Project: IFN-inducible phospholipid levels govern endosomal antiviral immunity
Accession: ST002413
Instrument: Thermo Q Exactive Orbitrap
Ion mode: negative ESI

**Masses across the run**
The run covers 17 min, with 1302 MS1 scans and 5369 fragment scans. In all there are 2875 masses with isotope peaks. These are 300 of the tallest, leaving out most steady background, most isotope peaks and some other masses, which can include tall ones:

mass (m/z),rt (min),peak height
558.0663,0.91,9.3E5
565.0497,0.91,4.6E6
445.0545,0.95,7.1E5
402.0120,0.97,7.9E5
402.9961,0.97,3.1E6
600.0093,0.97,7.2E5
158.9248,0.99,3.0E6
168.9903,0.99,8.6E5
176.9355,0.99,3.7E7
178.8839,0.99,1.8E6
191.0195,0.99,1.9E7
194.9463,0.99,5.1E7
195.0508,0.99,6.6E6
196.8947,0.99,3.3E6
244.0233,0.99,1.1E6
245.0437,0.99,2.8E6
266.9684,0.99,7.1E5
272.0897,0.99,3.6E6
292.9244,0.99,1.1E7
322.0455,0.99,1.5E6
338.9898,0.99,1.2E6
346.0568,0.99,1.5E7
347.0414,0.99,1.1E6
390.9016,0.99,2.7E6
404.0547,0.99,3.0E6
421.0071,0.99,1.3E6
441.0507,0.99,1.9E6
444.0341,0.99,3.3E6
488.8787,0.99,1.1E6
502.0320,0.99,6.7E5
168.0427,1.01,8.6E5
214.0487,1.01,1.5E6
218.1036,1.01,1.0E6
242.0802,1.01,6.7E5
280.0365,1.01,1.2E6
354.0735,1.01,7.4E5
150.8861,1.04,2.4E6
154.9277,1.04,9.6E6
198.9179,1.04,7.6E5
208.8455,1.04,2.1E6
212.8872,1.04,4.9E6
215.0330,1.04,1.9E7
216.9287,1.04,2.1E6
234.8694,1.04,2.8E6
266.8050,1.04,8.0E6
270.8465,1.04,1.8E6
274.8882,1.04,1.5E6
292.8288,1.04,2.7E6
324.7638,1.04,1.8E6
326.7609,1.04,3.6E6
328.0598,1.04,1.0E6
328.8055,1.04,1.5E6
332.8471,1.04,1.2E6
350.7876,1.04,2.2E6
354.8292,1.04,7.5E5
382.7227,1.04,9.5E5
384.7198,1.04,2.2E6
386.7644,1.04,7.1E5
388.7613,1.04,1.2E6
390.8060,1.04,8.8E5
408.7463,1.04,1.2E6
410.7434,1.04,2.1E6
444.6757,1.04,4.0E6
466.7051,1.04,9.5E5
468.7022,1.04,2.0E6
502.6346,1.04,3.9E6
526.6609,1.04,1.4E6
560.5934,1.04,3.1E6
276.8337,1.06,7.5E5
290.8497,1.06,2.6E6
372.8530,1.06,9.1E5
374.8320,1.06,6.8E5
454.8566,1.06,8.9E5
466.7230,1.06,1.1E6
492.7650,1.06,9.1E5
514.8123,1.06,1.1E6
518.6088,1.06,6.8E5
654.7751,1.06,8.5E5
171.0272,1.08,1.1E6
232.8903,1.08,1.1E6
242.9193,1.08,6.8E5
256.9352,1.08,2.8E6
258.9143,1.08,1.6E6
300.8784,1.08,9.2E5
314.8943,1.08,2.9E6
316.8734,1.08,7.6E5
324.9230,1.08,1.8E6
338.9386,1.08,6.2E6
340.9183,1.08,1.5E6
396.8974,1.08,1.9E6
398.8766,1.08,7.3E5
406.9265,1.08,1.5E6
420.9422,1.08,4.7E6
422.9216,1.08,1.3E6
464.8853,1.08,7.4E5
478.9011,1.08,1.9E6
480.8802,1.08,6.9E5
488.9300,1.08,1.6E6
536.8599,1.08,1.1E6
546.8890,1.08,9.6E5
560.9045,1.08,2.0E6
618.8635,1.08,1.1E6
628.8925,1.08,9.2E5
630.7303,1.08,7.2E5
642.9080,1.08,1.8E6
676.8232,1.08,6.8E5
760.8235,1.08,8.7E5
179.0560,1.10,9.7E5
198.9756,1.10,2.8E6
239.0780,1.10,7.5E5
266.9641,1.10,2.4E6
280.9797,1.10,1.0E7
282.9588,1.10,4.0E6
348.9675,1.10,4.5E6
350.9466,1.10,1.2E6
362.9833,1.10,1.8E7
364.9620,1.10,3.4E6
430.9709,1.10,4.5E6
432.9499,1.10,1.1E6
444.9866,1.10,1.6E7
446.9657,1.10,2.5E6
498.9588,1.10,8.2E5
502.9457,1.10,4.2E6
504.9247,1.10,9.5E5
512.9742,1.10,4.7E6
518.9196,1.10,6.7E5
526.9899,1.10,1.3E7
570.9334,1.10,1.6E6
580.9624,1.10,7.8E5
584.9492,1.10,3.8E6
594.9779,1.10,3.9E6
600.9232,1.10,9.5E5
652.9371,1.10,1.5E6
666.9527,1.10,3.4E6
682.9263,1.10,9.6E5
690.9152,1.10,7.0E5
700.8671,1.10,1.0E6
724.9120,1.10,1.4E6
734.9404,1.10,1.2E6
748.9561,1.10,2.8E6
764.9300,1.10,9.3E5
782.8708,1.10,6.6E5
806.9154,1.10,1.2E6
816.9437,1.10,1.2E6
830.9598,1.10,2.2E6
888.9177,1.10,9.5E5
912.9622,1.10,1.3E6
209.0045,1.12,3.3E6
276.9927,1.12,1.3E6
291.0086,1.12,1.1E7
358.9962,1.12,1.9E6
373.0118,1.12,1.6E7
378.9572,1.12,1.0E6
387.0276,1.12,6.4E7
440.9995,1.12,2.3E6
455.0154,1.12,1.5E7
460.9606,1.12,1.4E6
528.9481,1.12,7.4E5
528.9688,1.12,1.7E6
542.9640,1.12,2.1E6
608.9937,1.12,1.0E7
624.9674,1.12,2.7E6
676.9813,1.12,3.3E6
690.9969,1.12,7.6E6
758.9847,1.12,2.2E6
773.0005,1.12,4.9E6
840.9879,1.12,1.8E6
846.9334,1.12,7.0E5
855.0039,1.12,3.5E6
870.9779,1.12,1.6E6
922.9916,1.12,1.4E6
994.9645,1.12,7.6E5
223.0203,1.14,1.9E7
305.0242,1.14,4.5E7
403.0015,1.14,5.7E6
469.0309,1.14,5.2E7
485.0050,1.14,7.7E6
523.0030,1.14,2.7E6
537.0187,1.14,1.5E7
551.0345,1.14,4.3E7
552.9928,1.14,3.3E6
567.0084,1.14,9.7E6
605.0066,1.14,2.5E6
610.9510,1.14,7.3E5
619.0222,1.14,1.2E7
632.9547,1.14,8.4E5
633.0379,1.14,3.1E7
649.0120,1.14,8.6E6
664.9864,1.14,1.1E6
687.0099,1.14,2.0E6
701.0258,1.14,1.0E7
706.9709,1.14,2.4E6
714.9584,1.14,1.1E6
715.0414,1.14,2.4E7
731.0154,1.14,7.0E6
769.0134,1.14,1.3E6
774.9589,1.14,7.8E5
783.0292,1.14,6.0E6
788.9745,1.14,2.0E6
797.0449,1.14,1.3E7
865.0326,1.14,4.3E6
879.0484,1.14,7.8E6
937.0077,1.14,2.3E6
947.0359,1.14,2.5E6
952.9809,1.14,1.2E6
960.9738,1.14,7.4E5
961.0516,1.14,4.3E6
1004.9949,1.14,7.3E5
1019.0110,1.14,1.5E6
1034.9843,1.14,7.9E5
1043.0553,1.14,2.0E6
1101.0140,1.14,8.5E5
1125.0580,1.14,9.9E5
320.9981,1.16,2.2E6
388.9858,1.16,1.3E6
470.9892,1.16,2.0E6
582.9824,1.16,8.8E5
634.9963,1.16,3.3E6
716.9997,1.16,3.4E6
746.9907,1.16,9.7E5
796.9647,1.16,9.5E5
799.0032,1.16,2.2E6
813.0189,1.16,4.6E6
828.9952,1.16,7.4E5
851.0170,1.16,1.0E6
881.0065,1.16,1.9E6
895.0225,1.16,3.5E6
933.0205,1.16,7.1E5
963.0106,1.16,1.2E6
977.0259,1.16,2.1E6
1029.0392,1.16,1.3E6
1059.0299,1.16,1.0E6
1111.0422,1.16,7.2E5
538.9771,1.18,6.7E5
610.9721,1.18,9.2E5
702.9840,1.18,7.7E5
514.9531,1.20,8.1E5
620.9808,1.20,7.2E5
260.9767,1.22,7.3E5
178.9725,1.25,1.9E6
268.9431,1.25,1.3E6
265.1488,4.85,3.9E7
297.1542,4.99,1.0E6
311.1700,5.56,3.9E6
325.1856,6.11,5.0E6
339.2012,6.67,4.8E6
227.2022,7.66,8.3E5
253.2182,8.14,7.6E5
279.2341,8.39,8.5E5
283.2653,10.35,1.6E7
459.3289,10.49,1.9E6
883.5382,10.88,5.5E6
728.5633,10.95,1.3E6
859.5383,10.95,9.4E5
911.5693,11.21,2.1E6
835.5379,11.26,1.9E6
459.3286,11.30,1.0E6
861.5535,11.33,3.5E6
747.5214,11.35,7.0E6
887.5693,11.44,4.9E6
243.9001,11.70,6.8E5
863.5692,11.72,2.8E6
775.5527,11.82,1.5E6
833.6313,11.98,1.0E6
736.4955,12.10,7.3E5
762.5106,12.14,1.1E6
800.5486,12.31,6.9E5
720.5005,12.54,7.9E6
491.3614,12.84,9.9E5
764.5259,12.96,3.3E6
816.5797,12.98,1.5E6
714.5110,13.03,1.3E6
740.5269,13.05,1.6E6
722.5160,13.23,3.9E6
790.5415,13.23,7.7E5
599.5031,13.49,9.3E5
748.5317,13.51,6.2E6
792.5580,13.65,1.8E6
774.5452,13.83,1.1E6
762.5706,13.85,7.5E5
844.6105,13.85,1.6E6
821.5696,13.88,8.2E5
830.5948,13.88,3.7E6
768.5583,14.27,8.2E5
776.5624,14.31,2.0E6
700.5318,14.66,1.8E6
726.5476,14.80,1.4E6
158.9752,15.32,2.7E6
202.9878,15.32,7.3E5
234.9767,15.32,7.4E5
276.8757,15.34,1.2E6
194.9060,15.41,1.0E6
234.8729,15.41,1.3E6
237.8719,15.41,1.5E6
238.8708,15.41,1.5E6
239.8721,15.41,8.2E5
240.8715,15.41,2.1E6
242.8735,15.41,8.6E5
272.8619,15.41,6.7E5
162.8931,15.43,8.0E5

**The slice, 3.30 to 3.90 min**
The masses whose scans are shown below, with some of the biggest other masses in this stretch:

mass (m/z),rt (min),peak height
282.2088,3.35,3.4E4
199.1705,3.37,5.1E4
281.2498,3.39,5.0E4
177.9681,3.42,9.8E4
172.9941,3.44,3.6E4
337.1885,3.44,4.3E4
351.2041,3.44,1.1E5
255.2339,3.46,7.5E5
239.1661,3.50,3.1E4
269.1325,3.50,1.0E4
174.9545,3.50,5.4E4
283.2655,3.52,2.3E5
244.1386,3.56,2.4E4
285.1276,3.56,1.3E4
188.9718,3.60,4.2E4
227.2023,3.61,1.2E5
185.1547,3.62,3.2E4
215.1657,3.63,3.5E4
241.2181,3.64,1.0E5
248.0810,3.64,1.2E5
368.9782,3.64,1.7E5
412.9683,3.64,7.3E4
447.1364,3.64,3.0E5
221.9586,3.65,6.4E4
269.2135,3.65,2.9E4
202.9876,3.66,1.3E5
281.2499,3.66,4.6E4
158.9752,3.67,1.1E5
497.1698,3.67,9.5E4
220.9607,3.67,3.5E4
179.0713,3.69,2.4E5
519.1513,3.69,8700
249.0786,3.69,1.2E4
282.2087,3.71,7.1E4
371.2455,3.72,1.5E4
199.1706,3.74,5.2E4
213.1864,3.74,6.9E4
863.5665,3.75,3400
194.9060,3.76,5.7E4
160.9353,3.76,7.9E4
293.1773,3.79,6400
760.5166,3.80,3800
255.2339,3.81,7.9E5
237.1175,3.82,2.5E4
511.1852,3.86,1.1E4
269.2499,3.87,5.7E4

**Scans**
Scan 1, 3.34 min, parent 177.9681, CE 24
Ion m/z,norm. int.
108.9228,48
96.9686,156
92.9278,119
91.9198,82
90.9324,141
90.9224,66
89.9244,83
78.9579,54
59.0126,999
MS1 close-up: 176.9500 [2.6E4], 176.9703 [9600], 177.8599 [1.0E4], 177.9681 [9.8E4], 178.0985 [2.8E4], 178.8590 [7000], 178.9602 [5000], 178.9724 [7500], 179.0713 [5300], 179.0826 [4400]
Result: Reads as inorganic or metal-containing ion. Estimated probability 0.80.

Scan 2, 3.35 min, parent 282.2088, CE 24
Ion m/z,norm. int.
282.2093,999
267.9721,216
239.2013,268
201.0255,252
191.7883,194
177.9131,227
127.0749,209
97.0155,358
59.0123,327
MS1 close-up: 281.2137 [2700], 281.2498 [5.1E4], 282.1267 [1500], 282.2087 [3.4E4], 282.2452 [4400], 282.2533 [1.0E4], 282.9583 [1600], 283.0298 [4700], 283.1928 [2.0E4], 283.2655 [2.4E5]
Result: The ion is C16H28NO3-. A better scan would help confirm this.

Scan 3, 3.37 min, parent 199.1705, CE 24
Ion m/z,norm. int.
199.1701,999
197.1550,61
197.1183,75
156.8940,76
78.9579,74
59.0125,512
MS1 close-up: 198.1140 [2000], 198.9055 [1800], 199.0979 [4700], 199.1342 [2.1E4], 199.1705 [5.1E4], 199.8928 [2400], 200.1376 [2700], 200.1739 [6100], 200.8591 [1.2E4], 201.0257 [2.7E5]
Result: Likely formula C12H24O2 ([M-H]-, ion C12H23O2-).

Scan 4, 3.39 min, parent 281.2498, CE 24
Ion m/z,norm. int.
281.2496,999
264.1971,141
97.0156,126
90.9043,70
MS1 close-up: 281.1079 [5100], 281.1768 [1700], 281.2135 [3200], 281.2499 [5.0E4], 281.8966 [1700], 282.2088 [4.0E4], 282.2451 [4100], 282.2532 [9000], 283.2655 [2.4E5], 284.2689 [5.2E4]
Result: The ion is C18H33O2-.

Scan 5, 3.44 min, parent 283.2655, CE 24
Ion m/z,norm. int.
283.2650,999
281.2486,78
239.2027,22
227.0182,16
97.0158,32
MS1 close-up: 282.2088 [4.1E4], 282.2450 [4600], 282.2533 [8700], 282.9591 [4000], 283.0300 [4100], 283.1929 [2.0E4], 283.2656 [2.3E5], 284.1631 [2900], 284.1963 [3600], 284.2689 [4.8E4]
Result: The ion is C18H35O2-.

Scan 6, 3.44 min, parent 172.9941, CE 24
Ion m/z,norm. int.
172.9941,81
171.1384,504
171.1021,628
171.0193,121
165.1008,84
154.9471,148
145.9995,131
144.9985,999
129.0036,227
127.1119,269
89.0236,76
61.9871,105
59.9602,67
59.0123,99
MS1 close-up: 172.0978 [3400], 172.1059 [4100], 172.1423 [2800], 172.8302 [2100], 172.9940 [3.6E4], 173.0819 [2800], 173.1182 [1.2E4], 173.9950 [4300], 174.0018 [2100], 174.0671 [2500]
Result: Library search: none. Formula: undetermined. Mass differences fit CO to 144.9985, CO2 to 129.0036.

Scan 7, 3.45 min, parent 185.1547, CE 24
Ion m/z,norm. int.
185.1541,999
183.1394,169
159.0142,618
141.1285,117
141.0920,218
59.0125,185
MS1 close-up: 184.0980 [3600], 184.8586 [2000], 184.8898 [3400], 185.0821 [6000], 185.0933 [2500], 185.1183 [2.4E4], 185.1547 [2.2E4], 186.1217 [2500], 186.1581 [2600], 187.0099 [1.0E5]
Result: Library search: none. Formula: undetermined. The spectrum may be mixed.

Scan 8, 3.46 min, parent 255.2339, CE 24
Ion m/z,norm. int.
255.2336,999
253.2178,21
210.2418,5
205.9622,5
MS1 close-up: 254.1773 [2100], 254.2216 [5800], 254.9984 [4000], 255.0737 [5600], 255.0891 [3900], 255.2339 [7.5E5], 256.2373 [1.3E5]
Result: Likely formula C16H32O2 ([M-H]-, ion C16H31O2-).

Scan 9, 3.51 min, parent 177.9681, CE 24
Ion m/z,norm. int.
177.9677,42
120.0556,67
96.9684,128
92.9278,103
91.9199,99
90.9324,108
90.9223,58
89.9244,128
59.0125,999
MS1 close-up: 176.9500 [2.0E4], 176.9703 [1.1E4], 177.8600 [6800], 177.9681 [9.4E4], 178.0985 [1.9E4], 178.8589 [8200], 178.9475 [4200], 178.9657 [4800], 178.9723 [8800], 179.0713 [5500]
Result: Reads as inorganic or metal-containing ion. Estimated probability 0.80.

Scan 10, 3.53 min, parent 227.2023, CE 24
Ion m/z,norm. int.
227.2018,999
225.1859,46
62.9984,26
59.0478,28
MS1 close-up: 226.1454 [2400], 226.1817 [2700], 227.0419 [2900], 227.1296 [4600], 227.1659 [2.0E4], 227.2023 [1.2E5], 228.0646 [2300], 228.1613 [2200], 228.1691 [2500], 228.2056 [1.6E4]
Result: Ion formula probably C14H27O2-.

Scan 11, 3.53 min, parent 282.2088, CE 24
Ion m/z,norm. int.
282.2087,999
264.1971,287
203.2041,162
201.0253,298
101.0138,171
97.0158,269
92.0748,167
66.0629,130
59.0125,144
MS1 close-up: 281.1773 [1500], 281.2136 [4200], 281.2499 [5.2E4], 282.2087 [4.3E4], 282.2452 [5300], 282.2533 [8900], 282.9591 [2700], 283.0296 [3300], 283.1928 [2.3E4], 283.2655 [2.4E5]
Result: Ion formula probably C16H28NO3-. A better scan would help confirm this.

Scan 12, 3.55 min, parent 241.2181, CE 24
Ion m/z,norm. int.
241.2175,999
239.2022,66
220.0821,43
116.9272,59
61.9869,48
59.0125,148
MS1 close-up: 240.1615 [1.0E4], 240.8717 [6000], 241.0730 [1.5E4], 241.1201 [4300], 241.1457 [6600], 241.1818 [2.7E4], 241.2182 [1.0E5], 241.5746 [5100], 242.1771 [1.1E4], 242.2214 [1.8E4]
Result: Ion formula probably C15H29O2-.

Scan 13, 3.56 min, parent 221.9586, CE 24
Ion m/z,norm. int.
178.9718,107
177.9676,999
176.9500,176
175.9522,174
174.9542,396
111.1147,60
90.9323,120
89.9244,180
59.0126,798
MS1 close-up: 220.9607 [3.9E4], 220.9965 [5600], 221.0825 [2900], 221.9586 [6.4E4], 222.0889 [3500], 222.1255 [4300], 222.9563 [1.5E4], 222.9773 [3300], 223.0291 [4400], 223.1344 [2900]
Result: Reads as inorganic or metal-containing ion. Estimated probability 0.80.

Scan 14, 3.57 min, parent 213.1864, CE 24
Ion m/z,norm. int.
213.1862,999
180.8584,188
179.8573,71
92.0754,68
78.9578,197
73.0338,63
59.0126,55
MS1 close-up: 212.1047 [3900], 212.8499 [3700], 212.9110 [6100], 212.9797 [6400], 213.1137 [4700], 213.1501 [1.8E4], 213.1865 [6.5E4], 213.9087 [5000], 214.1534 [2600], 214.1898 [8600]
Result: The ion is C13H25O2-. A better scan would help confirm this.

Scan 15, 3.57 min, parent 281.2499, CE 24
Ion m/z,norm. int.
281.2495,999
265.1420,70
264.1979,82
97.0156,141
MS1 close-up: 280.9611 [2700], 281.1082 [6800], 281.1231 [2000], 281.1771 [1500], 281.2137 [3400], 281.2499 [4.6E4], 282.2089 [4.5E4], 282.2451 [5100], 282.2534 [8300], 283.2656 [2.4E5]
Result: Ion formula probably C18H33O2-.

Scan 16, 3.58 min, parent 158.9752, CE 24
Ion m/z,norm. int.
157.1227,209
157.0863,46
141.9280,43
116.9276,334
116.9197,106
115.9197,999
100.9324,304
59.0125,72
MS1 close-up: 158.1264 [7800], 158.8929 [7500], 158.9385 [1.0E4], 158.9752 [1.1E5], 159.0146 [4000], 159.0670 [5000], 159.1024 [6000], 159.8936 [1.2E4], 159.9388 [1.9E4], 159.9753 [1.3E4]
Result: Reads as inorganic or metal-containing ion. Estimated probability 0.80.

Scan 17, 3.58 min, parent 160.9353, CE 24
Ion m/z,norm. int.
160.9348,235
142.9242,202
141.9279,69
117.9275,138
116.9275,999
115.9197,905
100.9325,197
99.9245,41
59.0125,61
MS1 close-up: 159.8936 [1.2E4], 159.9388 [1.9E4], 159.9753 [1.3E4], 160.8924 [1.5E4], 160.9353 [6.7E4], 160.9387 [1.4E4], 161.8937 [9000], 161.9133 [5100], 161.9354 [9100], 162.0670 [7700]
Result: Reads as inorganic or metal-containing ion. Estimated probability 0.80.

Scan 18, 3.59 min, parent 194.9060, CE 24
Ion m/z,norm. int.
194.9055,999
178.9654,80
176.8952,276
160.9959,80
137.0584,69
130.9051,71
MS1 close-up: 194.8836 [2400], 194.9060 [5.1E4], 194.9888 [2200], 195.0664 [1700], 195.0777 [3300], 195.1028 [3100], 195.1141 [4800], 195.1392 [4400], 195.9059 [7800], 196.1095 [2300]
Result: Reads as inorganic or metal-containing ion. Estimated probability 0.65.

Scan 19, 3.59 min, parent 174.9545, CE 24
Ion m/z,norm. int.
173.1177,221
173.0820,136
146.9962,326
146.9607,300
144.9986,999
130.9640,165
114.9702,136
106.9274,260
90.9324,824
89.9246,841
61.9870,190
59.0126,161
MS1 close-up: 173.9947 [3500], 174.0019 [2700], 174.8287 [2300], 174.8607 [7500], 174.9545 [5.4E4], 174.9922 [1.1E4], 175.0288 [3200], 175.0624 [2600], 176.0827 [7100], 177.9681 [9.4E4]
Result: Reads as inorganic or metal-containing ion. Estimated probability 0.80.

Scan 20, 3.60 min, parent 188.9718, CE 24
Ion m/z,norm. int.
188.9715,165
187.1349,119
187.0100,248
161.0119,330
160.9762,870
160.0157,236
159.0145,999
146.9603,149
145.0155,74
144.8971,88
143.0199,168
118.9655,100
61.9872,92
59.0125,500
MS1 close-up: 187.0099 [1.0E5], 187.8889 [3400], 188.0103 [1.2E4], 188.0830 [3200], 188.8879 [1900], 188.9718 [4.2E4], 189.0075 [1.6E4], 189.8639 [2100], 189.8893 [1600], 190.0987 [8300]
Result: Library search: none. Formula: undetermined. Mass differences fit CO to 160.9762, C2H2O to 146.9603.

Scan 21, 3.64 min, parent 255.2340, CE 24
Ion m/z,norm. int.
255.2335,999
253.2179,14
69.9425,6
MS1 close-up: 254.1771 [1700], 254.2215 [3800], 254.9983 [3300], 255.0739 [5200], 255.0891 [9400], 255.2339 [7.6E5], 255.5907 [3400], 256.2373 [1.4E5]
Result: Ion formula probably C16H31O2-. A better scan would help confirm this.

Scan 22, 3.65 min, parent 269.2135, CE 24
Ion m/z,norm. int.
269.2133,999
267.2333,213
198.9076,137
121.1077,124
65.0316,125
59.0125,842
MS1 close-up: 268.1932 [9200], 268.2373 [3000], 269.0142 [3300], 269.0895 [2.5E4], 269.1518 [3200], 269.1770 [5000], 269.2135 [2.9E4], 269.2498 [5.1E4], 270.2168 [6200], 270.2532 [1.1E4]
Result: Ion formula probably C16H29O3-. A better scan would help confirm this. The spectrum may be mixed.

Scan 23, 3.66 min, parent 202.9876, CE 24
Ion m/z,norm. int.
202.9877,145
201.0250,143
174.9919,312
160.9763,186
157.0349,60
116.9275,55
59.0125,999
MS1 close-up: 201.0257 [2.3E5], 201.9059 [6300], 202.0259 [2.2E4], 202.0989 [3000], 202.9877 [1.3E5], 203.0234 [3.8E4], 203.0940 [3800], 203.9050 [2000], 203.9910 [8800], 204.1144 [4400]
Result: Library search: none. Formula: undetermined. Mass differences fit CO to 174.9919, C2H2O to 160.9763.

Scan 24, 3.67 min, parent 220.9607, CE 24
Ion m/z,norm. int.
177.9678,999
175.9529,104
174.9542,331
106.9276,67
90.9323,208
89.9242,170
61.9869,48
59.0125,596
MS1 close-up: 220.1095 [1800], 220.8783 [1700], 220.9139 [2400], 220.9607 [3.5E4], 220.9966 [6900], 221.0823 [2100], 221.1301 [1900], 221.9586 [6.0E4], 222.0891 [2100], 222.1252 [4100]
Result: Reads as inorganic or metal-containing ion. Estimated probability 0.80.

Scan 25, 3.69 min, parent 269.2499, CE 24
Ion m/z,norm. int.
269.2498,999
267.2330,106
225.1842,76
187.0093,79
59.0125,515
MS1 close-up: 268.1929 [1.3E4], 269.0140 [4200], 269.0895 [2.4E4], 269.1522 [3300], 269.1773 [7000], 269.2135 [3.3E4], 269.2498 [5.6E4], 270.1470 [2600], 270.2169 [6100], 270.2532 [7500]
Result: Likely formula C17H34O2 ([M-H]-, ion C17H33O2-). The spectrum may be mixed.

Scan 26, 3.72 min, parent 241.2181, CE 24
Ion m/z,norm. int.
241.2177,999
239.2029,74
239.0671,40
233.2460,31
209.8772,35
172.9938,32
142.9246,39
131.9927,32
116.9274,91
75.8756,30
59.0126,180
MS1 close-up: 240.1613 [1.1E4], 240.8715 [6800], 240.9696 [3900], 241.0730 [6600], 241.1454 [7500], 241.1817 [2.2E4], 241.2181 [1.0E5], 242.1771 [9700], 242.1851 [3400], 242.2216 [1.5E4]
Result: Ion formula probably C15H29O2-. A better scan would help confirm this.

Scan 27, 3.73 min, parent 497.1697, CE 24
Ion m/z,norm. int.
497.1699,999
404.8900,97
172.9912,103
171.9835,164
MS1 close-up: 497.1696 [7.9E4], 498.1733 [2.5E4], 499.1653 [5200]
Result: Ion formula probably C24H33O7S2-. Estimated probability 0.53.
Fragment ions:
- m/z 171.9835 C6H4O4S-•
- m/z 172.9912 C6H5O4S-
- m/z 497.1699 C24H33O7S2- (precursor)
Chance of each structure for C24H34O7S2 [M-H]-:
- 0.27 2-dodecyl-4-(4-sulfophenoxy)benzenesulfonic acid, CCCCCCCCCCCCc1cc(Oc2ccc(S(=O)(=O)O)cc2)ccc1S(=O)(=O)O
- 0.04 4-(4-dodecoxysulfonylphenoxy)benzenesulfonic acid, CCCCCCCCCCCCOS(=O)(=O)c1ccc(Oc2ccc(S(=O)(=O)O)cc2)cc1
- 0.03 CC(C)CC(C)CC(C)CC(C)c1ccc(Oc2ccccc2S(=O)(=O)O)cc1S(=O)(=O)O
- 0.66 none of these

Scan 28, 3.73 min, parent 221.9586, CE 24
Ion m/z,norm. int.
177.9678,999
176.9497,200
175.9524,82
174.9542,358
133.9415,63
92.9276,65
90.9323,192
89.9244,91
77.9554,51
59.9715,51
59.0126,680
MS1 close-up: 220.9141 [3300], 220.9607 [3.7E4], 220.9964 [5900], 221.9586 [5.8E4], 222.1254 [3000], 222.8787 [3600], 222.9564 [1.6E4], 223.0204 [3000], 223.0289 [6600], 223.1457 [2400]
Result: Reads as inorganic or metal-containing ion. Estimated probability 0.80.

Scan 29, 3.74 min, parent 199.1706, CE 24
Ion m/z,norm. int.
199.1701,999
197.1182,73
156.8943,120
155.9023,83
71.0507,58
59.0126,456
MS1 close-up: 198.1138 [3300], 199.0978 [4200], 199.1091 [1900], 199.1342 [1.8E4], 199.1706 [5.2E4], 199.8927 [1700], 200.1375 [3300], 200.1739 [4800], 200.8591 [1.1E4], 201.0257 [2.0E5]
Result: Ion formula probably C12H23O2-. A better scan would help confirm this.

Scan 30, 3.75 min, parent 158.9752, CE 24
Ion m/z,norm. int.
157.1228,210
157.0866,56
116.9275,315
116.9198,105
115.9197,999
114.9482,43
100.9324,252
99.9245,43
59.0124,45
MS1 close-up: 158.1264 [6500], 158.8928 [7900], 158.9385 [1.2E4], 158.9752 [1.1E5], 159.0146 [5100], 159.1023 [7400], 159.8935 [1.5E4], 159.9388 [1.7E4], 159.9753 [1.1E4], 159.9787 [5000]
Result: Reads as inorganic or metal-containing ion. Estimated probability 0.80.

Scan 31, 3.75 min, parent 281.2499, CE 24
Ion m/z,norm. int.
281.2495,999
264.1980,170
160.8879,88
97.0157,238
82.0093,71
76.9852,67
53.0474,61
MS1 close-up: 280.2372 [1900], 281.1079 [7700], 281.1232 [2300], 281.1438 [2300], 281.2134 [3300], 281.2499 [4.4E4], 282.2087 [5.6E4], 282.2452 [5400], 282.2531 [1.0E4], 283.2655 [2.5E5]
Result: Ion formula probably C18H33O2-.

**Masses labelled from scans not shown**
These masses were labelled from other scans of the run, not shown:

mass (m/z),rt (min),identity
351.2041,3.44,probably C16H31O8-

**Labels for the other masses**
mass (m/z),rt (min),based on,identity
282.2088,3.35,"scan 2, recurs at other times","probably C16H28NO3- (perhaps background, or a peak's tail)"
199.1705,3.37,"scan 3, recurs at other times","probably C12H24O2 [M-H]- (perhaps background, or a peak's tail)"
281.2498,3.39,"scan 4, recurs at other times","probably C18H33O2- (perhaps background, or a peak's tail)"
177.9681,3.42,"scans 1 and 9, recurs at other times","probably an inorganic or metal-containing ion (perhaps background, or a peak's tail)"
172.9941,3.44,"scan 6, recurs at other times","unassigned (perhaps background, or a peak's tail)"
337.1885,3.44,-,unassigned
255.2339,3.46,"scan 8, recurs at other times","probably C16H32O2 [M-H]- (perhaps background, or a peak's tail)"
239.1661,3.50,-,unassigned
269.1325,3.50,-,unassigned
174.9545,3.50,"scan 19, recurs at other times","probably an inorganic or metal-containing ion (perhaps background, or a peak's tail)"
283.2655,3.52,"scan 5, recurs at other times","probably C18H35O2- (perhaps background, or a peak's tail)"
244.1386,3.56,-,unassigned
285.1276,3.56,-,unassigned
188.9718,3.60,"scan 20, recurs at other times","unassigned (perhaps background, or a peak's tail)"
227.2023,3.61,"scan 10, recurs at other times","tentatively C14H27O2- (perhaps background, or a peak's tail)"
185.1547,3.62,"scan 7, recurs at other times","unassigned (perhaps background, or a peak's tail)"
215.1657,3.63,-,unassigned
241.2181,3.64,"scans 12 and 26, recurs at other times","tentatively C15H29O2- (perhaps background, or a peak's tail)"
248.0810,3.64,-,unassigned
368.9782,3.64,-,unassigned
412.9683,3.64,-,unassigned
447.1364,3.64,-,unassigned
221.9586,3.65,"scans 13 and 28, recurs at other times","probably an inorganic or metal-containing ion (perhaps background, or a peak's tail)"
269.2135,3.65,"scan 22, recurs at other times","tentatively C16H29O3- (the spectrum may be mixed) (perhaps background, or a peak's tail)"
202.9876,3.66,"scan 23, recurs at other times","unassigned (perhaps background, or a peak's tail)"
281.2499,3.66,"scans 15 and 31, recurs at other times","tentatively C18H33O2- (perhaps background, or a peak's tail)"
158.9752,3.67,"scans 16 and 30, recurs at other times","probably an inorganic or metal-containing ion (perhaps background, or a peak's tail)"
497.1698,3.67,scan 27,tentatively C24H33O7S2-
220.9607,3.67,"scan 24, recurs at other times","probably an inorganic or metal-containing ion (perhaps background, or a peak's tail)"
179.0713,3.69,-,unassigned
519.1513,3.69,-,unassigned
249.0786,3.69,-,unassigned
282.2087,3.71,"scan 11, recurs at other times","tentatively C16H28NO3- (perhaps background, or a peak's tail)"
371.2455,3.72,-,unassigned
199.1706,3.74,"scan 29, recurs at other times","tentatively C12H23O2- (perhaps background, or a peak's tail)"
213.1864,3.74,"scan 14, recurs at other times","probably C13H25O2- (perhaps background, or a peak's tail)"
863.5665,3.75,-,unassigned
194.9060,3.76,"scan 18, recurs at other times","probably an inorganic or metal-containing ion (perhaps background, or a peak's tail)"
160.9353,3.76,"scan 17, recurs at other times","probably an inorganic or metal-containing ion (perhaps background, or a peak's tail)"
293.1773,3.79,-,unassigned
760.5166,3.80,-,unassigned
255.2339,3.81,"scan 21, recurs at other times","tentatively C16H31O2- (perhaps background, or a peak's tail)"
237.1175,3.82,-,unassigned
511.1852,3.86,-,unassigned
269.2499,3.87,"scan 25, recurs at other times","probably C17H34O2 [M-H]- (the spectrum may be mixed) (perhaps background, or a peak's tail)"